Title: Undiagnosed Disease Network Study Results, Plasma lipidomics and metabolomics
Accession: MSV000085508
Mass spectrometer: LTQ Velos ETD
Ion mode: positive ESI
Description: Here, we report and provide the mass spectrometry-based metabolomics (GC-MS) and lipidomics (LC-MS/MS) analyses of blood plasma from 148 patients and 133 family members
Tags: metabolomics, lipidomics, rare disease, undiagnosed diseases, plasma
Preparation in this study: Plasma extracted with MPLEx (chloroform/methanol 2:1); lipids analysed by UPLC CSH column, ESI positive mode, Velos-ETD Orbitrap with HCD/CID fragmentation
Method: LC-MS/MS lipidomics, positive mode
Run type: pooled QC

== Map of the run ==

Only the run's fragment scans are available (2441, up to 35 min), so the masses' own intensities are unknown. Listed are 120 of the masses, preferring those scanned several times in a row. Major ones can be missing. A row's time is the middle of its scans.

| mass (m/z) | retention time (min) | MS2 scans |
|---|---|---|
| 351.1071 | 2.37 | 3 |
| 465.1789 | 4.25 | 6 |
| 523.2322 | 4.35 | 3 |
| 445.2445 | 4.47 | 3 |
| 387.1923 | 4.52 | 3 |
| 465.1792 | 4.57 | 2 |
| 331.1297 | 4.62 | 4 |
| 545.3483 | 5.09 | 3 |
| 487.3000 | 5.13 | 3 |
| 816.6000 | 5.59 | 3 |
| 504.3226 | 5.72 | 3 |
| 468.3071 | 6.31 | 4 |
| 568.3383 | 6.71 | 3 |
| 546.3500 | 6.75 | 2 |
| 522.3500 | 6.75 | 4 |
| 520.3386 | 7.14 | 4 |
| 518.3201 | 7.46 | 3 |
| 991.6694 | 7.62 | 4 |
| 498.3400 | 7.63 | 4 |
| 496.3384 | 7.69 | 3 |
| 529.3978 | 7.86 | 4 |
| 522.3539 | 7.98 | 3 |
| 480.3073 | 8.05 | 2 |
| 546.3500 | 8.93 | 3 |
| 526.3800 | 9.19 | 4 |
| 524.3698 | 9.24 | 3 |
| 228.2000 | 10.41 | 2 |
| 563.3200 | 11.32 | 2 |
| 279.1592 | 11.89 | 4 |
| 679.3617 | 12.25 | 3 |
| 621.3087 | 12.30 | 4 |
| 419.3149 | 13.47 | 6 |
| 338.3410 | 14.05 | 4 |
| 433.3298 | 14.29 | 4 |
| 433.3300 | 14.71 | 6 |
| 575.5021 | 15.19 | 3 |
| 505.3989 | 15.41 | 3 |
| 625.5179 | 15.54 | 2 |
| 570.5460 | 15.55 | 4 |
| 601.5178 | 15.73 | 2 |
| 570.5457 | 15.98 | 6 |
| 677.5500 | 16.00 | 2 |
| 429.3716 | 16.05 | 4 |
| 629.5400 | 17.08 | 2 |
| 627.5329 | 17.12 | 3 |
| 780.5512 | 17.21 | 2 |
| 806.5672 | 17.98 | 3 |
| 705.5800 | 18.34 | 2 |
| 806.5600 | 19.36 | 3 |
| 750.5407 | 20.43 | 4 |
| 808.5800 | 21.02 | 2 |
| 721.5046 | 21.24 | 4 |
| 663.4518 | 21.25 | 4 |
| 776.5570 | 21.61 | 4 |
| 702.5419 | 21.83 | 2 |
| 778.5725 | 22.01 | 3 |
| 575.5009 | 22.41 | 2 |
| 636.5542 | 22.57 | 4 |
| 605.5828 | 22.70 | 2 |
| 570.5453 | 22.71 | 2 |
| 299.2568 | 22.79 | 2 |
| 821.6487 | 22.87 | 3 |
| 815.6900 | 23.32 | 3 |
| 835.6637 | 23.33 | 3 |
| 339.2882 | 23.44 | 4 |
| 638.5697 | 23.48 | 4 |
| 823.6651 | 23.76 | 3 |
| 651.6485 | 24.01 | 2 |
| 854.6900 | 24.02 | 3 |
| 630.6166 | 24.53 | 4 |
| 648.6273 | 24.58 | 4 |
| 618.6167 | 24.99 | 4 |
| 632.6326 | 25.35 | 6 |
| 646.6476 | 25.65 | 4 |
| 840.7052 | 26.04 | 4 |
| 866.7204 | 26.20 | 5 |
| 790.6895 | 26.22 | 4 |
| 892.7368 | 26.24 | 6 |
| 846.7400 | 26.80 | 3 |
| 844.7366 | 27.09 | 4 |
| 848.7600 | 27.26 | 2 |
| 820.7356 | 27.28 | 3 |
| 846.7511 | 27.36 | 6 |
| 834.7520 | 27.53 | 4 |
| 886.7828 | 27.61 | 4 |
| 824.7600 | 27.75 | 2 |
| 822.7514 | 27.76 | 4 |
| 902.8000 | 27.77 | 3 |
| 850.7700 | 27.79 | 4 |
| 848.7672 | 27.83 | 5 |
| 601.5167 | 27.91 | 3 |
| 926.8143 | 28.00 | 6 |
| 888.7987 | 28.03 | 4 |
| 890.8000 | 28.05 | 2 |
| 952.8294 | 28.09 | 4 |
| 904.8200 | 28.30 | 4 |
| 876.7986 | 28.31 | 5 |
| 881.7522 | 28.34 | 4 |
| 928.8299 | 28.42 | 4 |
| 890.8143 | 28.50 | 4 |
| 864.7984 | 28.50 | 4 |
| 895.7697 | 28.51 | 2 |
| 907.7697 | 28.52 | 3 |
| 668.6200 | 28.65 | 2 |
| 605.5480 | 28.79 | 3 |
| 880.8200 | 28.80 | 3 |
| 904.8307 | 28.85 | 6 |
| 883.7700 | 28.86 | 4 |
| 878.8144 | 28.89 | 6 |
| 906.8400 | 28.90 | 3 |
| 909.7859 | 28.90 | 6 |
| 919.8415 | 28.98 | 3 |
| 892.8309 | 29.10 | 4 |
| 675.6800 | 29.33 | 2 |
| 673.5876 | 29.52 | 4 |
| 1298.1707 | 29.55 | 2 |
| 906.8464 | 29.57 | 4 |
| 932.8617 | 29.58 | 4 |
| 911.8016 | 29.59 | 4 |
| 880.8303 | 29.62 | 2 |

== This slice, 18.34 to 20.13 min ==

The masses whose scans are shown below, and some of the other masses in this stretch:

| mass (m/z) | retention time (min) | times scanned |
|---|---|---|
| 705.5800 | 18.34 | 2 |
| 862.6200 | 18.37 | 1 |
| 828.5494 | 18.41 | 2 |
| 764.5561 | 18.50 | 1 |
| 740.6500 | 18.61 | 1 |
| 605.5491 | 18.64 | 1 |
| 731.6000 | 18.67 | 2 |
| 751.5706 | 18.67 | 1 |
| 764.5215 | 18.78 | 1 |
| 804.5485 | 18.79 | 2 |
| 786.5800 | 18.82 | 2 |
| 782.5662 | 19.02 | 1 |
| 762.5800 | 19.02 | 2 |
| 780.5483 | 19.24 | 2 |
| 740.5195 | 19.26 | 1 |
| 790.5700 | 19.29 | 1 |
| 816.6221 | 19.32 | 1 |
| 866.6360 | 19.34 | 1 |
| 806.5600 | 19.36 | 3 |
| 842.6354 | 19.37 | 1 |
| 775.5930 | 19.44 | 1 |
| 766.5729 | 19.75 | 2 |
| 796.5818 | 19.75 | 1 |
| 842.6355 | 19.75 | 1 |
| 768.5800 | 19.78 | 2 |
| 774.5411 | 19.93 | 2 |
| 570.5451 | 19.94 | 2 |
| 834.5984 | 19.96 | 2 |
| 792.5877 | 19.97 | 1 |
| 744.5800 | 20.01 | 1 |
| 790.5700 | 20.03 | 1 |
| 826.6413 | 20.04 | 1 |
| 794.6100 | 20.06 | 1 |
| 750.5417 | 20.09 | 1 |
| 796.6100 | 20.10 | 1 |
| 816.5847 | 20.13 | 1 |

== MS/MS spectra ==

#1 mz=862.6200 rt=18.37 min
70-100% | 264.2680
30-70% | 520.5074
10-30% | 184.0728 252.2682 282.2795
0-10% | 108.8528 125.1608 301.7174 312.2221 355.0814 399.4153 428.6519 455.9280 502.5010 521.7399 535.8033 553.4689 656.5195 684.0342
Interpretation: Ion C46H88NO13+, likely [M+H]+ of C46H87NO13; structure open.
Peak assignments:
- 252.2682 C17H34N+
- 264.2680 C18H34N+
- 282.2795 C18H36NO+
- 520.5074 C34H66NO2+

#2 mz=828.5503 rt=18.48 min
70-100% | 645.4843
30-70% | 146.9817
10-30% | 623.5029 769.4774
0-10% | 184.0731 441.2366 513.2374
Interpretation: Ion C46H80NNaO8P+, likely [M+Na]+ of C46H80NO8P; structure open. Class: Glycerophospholipids.
Peak assignments:
- 146.9817 C2H5NaO4P+
- 513.2374 C27H39NaO6P+
- 623.5029 C41H67O4+
- 769.4774 C43H71NaO8P+ (loss of C3H9N)

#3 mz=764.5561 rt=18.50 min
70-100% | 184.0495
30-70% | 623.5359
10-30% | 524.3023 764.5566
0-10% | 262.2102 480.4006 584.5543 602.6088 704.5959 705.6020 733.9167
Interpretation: Ion formula probably C44H79NO7P+. A better scan would help confirm this.

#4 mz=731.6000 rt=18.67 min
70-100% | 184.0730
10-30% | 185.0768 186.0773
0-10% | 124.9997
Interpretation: The ion is C41H84N2O6P+.
Peak assignments:
- 184.0730 C5H15NO4P+

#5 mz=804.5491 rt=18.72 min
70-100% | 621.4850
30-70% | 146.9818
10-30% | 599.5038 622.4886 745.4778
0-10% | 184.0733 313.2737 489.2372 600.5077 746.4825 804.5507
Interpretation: Ion C44H80NNaO8P+, likely [M+Na]+ of C44H80NO8P; structure open.
Peak assignments:
- 146.9818 C2H5NaO4P+
- 313.2737 C19H37O3+
- 489.2372 C25H39NaO6P+
- 599.5038 C39H67O4+
- 745.4778 C41H71NaO8P+ (loss of C3H9N)
- 804.5507 precursor

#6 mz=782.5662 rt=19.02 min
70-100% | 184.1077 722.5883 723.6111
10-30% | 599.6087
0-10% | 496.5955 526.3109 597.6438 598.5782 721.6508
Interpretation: Ion formula probably C44H81NO8P+.

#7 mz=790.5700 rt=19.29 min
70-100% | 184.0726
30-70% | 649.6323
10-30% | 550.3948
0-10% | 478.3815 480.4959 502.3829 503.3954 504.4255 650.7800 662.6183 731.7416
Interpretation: Level 3: PC O-38:7 | C46H80NO7P | [M+H]+.
Peak assignments:
- 184.0726 C5H15NO4P+

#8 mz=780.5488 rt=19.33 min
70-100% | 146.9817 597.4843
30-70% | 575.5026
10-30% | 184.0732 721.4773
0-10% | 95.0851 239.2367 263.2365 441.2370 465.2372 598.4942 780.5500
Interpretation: Ion C42H80NNaO8P+, likely [M+Na]+ of C42H80NO8P; structure open.
Peak assignments:
- 146.9817 C2H5NaO4P+
- 465.2372 C23H39NaO6P+
- 575.5026 C37H67O4+
- 721.4773 C39H71NaO8P+ (loss of C3H9N)
- 780.5500 precursor

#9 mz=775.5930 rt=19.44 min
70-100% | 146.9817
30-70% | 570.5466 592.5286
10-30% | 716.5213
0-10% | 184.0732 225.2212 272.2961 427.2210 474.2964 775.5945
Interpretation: Ion formula probably C42H84N2O8P+. A better scan would help confirm this.
Peak assignments:
- 474.2964 C24H45NO6P+
- 592.5286 C37H70NO4+
- 716.5213 C39H75NO8P+ (loss of C3H9N)
- 775.5945 precursor

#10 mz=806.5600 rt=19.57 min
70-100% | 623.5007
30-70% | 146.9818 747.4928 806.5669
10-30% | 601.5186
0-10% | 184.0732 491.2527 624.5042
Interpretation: Ion formula probably C44H82NNaO8P+.
Peak assignments:
- 146.9818 C2H5NaO4P+
- 601.5186 C39H69O4+
- 747.4928 C41H73NaO8P+ (loss of C3H9N)
- 806.5669 precursor

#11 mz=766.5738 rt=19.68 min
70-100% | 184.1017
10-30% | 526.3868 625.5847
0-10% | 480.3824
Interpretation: Ion formula probably C44H81NO7P+. A better scan would help confirm this.
Peak assignments:
- 526.3868 C26H57NO7P+

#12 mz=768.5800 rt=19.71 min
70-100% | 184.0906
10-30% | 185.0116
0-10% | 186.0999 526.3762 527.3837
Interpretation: Ion formula probably C44H81NO7P+. What was isolated is the M+2 isotope of that ion.

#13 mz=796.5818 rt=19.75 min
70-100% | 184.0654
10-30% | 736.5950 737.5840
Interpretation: Ion formula probably C45H83NO8P+. Class: Glycerophospholipids. A better scan would help confirm this.
Peak assignments:
- 737.5840 C44H82O6P+ (loss of CHNO2)

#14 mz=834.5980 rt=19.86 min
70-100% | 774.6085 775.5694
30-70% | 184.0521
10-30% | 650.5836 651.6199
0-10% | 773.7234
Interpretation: Ion formula probably C48H85NO8P+. A better scan would help confirm this.

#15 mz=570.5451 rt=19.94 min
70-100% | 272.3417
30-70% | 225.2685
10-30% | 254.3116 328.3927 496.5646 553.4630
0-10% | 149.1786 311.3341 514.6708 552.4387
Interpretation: Ion formula probably C35H72NO4+. A better scan would help confirm this.

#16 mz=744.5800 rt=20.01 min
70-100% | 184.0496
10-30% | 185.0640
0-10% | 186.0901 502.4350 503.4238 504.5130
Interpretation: Ion formula probably C42H81NO7P+. What was isolated is the M+2 isotope of that ion.

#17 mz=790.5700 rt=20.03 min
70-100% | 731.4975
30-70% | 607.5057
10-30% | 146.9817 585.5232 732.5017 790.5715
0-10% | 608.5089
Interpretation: Ion C44H82NNaO7P+, likely [M+Na]+ of C44H82NO7P; structure open.
Peak assignments:
- 146.9817 C2H5NaO4P+
- 731.4975 C41H73NaO7P+ (loss of C3H9N)
- 790.5715 precursor

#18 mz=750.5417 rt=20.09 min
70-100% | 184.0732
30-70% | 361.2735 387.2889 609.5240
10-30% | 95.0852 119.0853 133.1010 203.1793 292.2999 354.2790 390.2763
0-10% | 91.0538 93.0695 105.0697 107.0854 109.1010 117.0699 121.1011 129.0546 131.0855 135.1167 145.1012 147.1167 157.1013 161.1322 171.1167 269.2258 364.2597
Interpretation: The ion is C43H77NO7P+.
Peak assignments:
- 91.0538 C7H7+
- 93.0695 C7H9+
- 95.0852 C7H11+
- 105.0697 C8H9+
- 107.0854 C8H11+
- 109.1010 C8H13+
- 117.0699 C9H9+
- 119.0853 C9H11+
- 121.1011 C9H13+
- 129.0546 C6H9O3+
- 131.0855 C10H11+
- 133.1010 C10H13+
- 135.1167 C10H15+
- 145.1012 C11H13+
- 147.1167 C11H15+
- 157.1013 C12H13+
- 161.1322 C12H17+
- 171.1167 C13H15+
- 184.0732 C5H15NO4P+
- 203.1793 C15H23+
- 269.2258 C20H29+
- 292.2999 C20H38N+
- 354.2790 C24H36NO+
- 361.2735 C23H37O3+
- 364.2597 C18H39NO4P+
- 387.2889 C25H39O3+
- 390.2763 C20H41NO4P+
- 609.5240 C41H69O3+

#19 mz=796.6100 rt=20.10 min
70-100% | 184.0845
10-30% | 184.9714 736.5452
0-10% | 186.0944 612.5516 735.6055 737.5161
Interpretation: Ion formula probably C46H85NO7P+. What was isolated is the M+2 isotope of that ion.

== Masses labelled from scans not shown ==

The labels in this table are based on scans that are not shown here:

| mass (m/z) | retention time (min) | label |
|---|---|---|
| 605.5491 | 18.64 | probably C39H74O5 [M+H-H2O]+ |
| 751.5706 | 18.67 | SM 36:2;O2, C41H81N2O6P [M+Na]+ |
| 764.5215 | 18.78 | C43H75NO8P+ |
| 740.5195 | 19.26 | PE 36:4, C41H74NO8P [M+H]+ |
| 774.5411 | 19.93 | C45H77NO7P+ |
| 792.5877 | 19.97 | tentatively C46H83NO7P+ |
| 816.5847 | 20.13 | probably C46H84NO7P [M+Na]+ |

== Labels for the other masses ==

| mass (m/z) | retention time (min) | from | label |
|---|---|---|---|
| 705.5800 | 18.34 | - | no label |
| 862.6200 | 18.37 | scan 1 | probably C46H87NO13 [M+H]+ |
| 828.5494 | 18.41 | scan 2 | probably C46H80NO8P [M+Na]+ |
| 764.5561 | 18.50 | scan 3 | tentatively C44H79NO7P+ |
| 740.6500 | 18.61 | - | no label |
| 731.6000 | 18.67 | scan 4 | C41H84N2O6P+ |
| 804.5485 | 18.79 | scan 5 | probably C44H80NO8P [M+Na]+ |
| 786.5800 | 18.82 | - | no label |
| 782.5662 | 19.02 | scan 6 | tentatively C44H81NO8P+ |
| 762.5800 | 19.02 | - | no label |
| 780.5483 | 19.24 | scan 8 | probably C42H80NO8P [M+Na]+ |
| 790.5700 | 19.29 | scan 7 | PC O-38:7, C46H80NO7P [M+H]+ |
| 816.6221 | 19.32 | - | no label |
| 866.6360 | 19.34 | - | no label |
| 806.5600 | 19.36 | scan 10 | tentatively C44H82NNaO8P+ |
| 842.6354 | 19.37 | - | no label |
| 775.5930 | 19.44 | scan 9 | tentatively C42H84N2O8P+ |
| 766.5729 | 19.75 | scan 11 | tentatively C44H81NO7P+ |
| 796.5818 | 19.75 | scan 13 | tentatively C45H83NO8P+ |
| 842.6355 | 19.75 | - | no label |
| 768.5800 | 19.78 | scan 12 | perhaps an isotope peak of C44H81NO7P+ |
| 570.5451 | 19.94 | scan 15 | tentatively C35H72NO4+ |
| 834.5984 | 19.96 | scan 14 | tentatively C48H85NO8P+ |
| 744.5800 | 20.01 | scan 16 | perhaps an isotope peak of C42H81NO7P+ |
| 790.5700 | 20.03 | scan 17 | probably C44H82NO7P [M+Na]+ |
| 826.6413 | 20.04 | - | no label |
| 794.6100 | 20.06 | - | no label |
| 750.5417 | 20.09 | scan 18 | C43H77NO7P+ |
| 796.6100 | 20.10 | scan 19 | perhaps an isotope peak of C46H85NO7P+ |